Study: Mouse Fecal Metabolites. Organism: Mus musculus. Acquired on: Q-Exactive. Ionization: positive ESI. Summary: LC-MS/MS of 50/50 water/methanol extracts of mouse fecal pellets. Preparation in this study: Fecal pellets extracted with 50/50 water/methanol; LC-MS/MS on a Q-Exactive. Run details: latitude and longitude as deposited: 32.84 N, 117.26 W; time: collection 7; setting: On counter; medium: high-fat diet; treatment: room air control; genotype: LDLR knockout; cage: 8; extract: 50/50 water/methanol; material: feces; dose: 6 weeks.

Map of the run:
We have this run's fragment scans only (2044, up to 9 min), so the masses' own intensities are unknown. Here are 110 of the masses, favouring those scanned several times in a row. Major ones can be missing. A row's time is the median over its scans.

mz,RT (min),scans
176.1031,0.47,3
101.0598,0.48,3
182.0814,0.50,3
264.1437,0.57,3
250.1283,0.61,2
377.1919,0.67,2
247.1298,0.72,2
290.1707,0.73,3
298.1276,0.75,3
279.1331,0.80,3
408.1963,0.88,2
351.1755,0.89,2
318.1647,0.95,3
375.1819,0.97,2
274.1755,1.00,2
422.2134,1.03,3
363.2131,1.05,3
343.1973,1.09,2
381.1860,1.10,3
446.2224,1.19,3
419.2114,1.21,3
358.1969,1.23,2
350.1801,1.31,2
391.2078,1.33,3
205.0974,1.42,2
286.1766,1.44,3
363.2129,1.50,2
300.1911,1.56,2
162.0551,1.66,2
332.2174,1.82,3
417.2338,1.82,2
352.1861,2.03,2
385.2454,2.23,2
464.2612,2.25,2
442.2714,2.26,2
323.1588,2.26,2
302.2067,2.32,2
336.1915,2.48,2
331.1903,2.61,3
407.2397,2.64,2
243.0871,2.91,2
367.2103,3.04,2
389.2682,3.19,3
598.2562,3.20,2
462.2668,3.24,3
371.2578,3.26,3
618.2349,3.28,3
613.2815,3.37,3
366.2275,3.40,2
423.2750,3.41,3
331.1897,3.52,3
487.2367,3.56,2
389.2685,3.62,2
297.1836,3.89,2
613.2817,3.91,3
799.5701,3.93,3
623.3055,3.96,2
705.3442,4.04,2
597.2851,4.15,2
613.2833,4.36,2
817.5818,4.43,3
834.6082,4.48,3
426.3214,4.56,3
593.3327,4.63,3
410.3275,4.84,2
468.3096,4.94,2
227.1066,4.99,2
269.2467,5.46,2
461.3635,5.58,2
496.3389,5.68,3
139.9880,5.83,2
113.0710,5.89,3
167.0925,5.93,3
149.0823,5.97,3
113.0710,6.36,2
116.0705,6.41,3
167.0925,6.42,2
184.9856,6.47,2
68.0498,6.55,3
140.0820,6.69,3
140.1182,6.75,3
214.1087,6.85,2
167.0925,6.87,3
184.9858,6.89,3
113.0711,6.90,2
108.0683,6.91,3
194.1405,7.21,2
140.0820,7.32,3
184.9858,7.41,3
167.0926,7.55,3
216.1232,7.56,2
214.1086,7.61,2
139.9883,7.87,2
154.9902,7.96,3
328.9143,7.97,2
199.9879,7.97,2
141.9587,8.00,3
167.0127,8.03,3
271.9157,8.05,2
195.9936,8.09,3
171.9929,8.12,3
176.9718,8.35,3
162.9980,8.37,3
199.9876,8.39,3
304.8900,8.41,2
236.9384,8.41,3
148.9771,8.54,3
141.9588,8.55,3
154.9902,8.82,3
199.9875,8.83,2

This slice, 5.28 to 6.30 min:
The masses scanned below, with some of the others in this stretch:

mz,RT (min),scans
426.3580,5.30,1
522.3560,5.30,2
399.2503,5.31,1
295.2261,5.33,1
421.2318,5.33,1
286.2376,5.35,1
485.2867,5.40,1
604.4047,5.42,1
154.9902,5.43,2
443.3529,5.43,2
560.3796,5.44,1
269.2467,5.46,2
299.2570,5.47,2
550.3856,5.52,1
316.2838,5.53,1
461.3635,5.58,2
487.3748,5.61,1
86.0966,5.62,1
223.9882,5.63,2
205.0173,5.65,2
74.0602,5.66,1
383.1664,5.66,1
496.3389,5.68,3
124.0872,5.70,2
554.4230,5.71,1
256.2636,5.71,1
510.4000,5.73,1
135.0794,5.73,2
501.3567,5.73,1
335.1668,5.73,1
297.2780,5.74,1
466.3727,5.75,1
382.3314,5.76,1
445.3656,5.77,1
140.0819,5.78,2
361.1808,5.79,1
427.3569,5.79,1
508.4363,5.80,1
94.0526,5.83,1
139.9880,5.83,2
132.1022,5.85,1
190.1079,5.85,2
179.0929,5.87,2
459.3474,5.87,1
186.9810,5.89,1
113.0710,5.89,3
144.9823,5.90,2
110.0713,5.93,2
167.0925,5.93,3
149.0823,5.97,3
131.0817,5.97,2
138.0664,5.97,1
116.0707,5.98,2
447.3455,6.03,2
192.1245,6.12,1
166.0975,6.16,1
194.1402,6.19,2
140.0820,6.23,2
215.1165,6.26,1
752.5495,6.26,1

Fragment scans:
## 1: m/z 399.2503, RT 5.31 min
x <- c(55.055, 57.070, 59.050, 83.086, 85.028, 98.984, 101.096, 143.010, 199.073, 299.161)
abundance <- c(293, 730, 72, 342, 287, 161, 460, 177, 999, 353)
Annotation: Ion formula C18H40O7P+; adduct and structure open. Estimated probability 1.00.
Annotated peaks:
- 299.161 C12H28O6P+ (loss of C6H12O)
- 199.073 C6H16O5P+
- 143.010 C2H8O5P+
- 101.096 C6H13O+
- 98.984 H4O4P+
- 85.028 C4H5O2+
- 83.086 C6H11+
- 59.050 C3H7O+
- 57.070 C4H9+
- 55.055 C4H7+

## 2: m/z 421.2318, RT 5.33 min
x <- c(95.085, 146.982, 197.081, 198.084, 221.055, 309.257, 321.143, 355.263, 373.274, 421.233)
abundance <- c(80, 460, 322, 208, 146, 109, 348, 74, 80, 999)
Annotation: [M+Na]+ of C18H39O7P; probably Tri(butoxyethyl)phosphate, CCCCOCCOP(=O)(OCCOCCCC)OCCOCCCC or a near isomer. Estimated probability 0.75.
Ranked candidates for C18H39O7P [M+Na]+:
- 49% Tri(butoxyethyl)phosphate, CCCCOCCOP(=O)(OCCOCCCC)OCCOCCCC
- 6% tris[2-(2-methylpropoxy)ethyl] phosphate, CC(C)COCCOP(=O)(OCCOCC(C)C)OCCOCC(C)C
- 45% none of these
Annotated peaks:
- 421.233 precursor
- 321.143 C12H27NaO6P+ (loss of C6H12O)
- 309.257 C16H38O3P+ (loss of C2HNaO4)
- 221.055 C6H15NaO5P+
- 197.081 C10H13O4+
- 146.982 C2H5NaO4P+
- 95.085 C7H11+

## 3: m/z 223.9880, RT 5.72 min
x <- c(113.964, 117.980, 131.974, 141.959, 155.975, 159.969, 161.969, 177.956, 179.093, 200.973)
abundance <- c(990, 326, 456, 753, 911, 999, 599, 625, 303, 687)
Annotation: Reads as inorganic or metal-containing ion. Estimated probability 0.80.

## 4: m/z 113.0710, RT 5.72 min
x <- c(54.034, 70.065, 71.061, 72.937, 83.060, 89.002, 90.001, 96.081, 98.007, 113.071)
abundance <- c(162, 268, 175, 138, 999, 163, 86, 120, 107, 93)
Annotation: C5H9N2O+; most likely C5H8N2O as [M+H]+. No structure assigned. Estimated probability 0.77.
Annotated peaks:
- 113.071 precursor
- 83.060 C4H7N2+ (loss of CH2O)
- 71.061 C3H7N2+ (loss of C2H2O)
- 70.065 C4H8N+ (loss of HNCO)
- 54.034 C3H4N+ (loss of C2H5NO)

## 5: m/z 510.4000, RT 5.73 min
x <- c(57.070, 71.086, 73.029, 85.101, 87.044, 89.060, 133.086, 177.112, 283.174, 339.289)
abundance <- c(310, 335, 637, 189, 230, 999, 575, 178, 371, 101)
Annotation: C26H56NO8+; most likely C26H52O8 as [M+NH4]+. No structure assigned. Estimated probability 0.87.
Annotated peaks:
- 283.174 C12H27O7+
- 177.112 C8H17O4+
- 133.086 C6H13O3+
- 89.060 C4H9O2+
- 87.044 C4H7O2+
- 85.101 C6H13+
- 73.029 C3H5O2+
- 71.086 C5H11+
- 57.070 C4H9+

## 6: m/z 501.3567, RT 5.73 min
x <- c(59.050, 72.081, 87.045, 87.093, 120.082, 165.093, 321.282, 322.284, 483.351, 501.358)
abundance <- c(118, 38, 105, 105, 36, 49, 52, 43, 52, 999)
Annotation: Fragments with one fitting formula: 120.082 C8H10N+, 87.093 C4H11N2+, 87.045 C4H7O2+, 72.081 C4H10N+, 59.050 C3H7O+.

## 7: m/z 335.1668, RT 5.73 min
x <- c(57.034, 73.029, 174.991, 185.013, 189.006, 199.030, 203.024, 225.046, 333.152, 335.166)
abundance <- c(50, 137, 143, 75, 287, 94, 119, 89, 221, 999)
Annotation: Fragments with one fitting formula: 73.029 C3H5O2+, 57.034 C3H5O+.

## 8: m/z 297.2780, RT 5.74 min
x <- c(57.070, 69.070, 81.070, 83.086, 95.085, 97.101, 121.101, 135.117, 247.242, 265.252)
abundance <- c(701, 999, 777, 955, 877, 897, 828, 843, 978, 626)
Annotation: Tentatively the lipid FA 18:1 methyl ester (C19H36O2, [M+H]+). Estimated probability 0.65.
Annotated peaks:
- 265.252 C18H33O+ (loss of CH4O)
- 247.242 C18H31+
- 135.117 C10H15+
- 121.101 C9H13+
- 97.101 C7H13+
- 95.085 C7H11+
- 83.086 C6H11+
- 81.070 C6H9+
- 69.070 C5H9+
- 57.070 C4H9+

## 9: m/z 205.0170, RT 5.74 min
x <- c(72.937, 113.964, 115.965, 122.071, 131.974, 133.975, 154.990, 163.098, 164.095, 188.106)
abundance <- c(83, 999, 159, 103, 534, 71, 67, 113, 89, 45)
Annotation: Likely iron adduct ion: FeC7H9N4+. Estimated probability 0.77.

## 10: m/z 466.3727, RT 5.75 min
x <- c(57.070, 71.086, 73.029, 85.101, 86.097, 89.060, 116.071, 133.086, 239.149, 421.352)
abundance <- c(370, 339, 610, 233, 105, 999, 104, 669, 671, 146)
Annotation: C24H52NO7+; most likely C24H48O7 as [M+NH4]+. No structure assigned. Estimated probability 0.83. Class: Carboxylic acids and derivatives. A better scan would help confirm this.
Ranked candidates for C24H48O7 [M+NH4]+:
- 6% CCCCCCCCCCCCCC(=O)OCCOCCOCCOCCOCCO
- 5% CCCCCCCCCCCCCOCCOCCOCCOCCOCCOC=O (in silico)
- 3% CCCCCCCCCCCCOCCOCCOCCOCCOCCOC(C)=O
- 86% none of these
Annotated peaks:
- 421.352 C23H49O6+ (loss of CH3NO)
- 239.149 C10H23O6+
- 85.101 C6H13+
- 73.029 C3H5O2+
- 71.086 C5H11+
- 57.070 C4H9+

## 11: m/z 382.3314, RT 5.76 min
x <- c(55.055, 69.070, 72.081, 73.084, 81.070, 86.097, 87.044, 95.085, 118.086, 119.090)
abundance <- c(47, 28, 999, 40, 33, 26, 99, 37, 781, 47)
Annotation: Tentatively the lipid FA 18:1 amide of valine (C23H43NO3, [M+H]+). Estimated probability 0.60.
Annotated peaks:
- 118.086 C5H12NO2+
- 87.044 C4H7O2+
- 72.081 C4H10N+
- 55.055 C4H7+

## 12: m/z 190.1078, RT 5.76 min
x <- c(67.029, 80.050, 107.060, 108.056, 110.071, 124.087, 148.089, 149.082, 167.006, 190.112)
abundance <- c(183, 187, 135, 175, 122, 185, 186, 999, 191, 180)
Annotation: Tentative composition C9H12N5+. Estimated probability 0.66.
Annotated peaks:
- 149.082 C7H9N4+ (loss of C2H3N)
- 124.087 C6H10N3+ (loss of C3H2N2)
- 110.071 C5H8N3+ (loss of C4H4N2)
- 108.056 C5H6N3+ (loss of C4H6N2)
- 107.060 C6H7N2+ (loss of C3H5N3)
- 80.050 C5H6N+ (loss of C4H6N4)
- 67.029 C3H3N2+ (loss of C6H9N3)

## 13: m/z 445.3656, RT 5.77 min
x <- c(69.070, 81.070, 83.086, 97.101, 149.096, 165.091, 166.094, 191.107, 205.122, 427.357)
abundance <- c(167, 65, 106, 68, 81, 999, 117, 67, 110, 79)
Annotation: C29H49O3+; most likely C29H48O3 as [M+H]+. No structure assigned. Estimated probability 0.85.
Ranked candidates for C29H48O3 [M+H]+:
- 17% Cc1c(C)c2c(c(C)c1O)CC(=O)C(C)(CCCC(C)CCCC(C)CCCC(C)C)O2
- 6% Cc1c(C)c2c(c(C)c1O)CCC(C)(CCCC(C)CCCC(C)CCCC1(C)CO1)O2 (in silico)
- 77% none of these
Annotated peaks:
- 427.357 C29H47O2+ (loss of H2O)
- 205.122 C13H17O2+
- 191.107 C12H15O2+
- 165.091 C10H13O2+
- 149.096 C10H13O+
- 97.101 C7H13+
- 83.086 C6H11+
- 81.070 C6H9+
- 69.070 C5H9+

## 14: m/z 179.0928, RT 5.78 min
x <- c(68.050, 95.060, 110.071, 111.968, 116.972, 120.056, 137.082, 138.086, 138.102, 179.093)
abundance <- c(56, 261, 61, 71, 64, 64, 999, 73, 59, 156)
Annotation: C8H11N4O+; most likely C8H10N4O as [M+H]+. No structure assigned. Estimated probability 0.85.
Annotated peaks:
- 179.093 precursor
- 137.082 C6H9N4+ (loss of C2H2O)
- 120.056 C6H6N3+ (loss of C2H5NO)
- 110.071 C5H8N3+ (loss of C3H3NO)
- 95.060 C5H7N2+ (loss of C3H4N2O)
- 68.050 C4H6N+ (loss of C4H5N3O)

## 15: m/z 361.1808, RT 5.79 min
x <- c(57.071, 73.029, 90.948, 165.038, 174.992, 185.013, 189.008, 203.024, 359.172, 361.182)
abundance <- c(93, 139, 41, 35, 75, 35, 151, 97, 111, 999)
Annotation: Likely iron adduct ion: FeC18H31N3O+. Estimated probability 0.75.

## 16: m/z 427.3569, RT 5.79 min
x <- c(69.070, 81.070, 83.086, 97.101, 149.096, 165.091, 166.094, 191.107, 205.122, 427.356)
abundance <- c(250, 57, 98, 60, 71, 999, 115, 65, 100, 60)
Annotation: Elutes with scan 13, and together they fit one molecule, C29H48O3, as [M+H]+ there and [M+H-H2O]+ here. That would make the ion C29H47O2+.
Ranked candidates for C29H46O2 [M+H]+:
- 49% CC(C)=CCCC(C)=CCCC(C)CCCC1(C)CCc2c(C)c(O)c(C)c(C)c2O1
- 51% none of these
Annotated peaks:
- 427.356 precursor
- 205.122 C13H17O2+
- 191.107 C12H15O2+
- 165.091 C10H13O2+
- 149.096 C10H13O+
- 97.101 C7H13+
- 83.086 C6H11+
- 81.070 C6H9+
- 69.070 C5H9+

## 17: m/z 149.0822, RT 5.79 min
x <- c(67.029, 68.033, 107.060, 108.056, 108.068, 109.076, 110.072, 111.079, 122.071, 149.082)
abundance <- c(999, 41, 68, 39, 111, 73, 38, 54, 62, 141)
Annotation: C7H9N4+; most likely C7H8N4 as [M+H]+. No structure assigned. Estimated probability 0.79.
Ranked candidates for C7H8N4 [M+H]+:
- 40% (2,6-dimethylpyrimidin-4-yl)cyanamide, Cc1cc(NC#N)nc(C)n1
- 14% (4,6-Dimethylpyrimidin-2-yl)cyanamide, Cc1cc(C)nc(NC#N)n1
- 10% 5,7-dimethyl-[1,2,4]triazolo[1,5-a]pyrimidine, Cc1cc(C)n2ncnc2n1
- 36% none of these
Annotated peaks:
- 149.082 precursor
- 122.071 C6H8N3+ (loss of HCN)
- 109.076 C6H9N2+ (loss of CN2)
- 108.068 C6H8N2+•
- 107.060 C6H7N2+ (loss of CH2N2)
- 67.029 C3H3N2+ (loss of C4H6N2)

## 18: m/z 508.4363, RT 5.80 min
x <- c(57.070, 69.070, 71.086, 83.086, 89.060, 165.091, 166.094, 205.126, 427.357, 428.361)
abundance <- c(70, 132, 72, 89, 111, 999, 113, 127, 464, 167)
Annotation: C31H58NO4+; most likely C31H54O4 as [M+NH4]+. No structure assigned. Estimated probability 0.84. Class: Prenol lipids.
Annotated peaks:
- 427.357 C29H47O2+
- 165.091 C10H13O2+
- 83.086 C6H11+
- 71.086 C5H11+
- 69.070 C5H9+
- 57.070 C4H9+

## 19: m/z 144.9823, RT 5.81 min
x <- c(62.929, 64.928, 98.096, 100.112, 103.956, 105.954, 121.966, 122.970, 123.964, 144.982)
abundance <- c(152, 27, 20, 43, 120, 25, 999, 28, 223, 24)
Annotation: Reads as inorganic or metal-containing ion. Estimated probability 0.80.

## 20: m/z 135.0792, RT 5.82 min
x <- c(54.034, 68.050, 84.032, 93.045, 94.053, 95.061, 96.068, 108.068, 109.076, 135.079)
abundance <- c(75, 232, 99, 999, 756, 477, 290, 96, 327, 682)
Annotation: Fragments with one fitting formula: 95.061 C5H7N2+, 68.050 C4H6N+.

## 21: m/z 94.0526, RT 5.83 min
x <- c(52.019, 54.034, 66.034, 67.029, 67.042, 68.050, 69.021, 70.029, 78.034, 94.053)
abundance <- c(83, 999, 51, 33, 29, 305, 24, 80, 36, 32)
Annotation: Fragments with one fitting formula: 66.034 C4H4N+, 54.034 C3H4N+, 52.019 C3H2N+.

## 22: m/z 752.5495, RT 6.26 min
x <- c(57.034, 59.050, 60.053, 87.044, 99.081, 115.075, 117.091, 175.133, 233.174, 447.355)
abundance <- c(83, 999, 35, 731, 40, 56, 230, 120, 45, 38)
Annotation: Fragments with one fitting formula: 87.044 C4H7O2+, 59.050 C3H7O+, 57.034 C3H5O+.

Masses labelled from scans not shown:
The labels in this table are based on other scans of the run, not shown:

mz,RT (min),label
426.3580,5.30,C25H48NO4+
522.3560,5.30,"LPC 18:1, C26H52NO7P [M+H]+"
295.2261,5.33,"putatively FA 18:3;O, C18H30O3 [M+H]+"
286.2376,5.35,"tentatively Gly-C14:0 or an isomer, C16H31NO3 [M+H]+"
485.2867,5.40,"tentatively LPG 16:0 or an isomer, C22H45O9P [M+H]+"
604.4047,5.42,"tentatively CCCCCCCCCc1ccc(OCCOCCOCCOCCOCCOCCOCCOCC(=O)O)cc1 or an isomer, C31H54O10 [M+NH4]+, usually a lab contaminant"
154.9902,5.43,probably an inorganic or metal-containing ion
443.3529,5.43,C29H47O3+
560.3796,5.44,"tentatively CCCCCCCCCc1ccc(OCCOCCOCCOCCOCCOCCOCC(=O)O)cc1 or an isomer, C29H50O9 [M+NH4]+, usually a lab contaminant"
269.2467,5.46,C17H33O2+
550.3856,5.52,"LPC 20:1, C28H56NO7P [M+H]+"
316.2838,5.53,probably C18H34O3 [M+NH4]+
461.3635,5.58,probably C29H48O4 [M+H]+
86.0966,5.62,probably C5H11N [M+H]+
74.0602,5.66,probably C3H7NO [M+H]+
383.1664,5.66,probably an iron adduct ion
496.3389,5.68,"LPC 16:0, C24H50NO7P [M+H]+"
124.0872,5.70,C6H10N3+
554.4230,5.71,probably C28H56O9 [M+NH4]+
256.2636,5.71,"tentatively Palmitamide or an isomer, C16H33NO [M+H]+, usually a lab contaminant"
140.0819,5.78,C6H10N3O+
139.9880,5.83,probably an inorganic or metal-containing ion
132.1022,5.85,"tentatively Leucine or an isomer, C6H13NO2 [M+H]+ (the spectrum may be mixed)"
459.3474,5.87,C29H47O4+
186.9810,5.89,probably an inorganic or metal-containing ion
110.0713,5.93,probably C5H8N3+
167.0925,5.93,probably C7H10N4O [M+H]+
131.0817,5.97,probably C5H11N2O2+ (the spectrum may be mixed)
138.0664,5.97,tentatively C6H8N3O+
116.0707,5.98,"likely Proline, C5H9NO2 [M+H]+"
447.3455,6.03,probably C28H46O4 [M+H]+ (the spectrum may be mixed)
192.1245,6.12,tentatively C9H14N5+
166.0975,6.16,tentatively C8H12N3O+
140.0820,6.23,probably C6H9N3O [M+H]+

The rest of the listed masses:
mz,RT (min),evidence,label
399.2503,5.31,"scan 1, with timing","probably [M+H]+ of the molecule that gives 421.2318 (likely Tri(butoxyethyl)phosphate or an isomer), usually a lab contaminant"
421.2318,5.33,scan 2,"likely Tri(butoxyethyl)phosphate or an isomer, C18H39O7P [M+Na]+, usually a lab contaminant"
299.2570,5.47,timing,probably [M+H]+ of the molecule that gives 316.2838 (C18H34O3)
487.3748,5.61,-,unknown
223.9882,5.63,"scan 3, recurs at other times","probably an inorganic or metal-containing ion (perhaps background, or a peak's tail)"
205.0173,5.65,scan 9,probably an iron adduct ion
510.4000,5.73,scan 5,probably C26H52O8 [M+NH4]+
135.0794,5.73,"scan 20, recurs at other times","unknown (perhaps background, or a peak's tail)"
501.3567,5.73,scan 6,unknown
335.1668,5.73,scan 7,unknown
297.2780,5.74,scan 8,"tentatively FA 18:1 methyl ester, C19H36O2 [M+H]+"
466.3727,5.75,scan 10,probably C24H48O7 [M+NH4]+
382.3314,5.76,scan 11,"tentatively FA 18:1 amide of valine, C23H43NO3 [M+H]+"
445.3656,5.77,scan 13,probably C29H48O3 [M+H]+
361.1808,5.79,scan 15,probably an iron adduct ion
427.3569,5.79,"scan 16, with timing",probably [M+H-H2O]+ of the molecule that gives 445.3656 (C29H48O3)
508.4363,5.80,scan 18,probably C31H54O4 [M+NH4]+
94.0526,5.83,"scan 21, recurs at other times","unknown (perhaps background, or a peak's tail)"
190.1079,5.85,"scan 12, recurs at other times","tentatively C9H12N5+ (perhaps background, or a peak's tail)"
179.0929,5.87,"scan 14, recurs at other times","probably C8H10N4O [M+H]+ (perhaps background, or a peak's tail)"
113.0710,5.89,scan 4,probably C5H8N2O [M+H]+
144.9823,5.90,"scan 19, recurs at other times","probably an inorganic or metal-containing ion (perhaps background, or a peak's tail)"
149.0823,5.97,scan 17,probably C7H8N4 [M+H]+
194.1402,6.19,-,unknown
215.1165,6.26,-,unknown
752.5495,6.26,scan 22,unknown

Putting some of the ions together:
- At 5.33 min, 2 masses probably come from one molecule, likely Tri(butoxyethyl)phosphate or an isomer (C18H39O7P), usually a lab contaminant: 421.2318 [M+Na]+ and 399.2503 [M+H]+.
- At 5.53 min, 2 masses probably come from one molecule, C18H34O3: 316.2838 [M+NH4]+ and 299.2570 [M+H]+.
- At 5.77 min, 2 masses probably come from one molecule, C29H48O3: 445.3656 [M+H]+ and 427.3569 [M+H-H2O]+.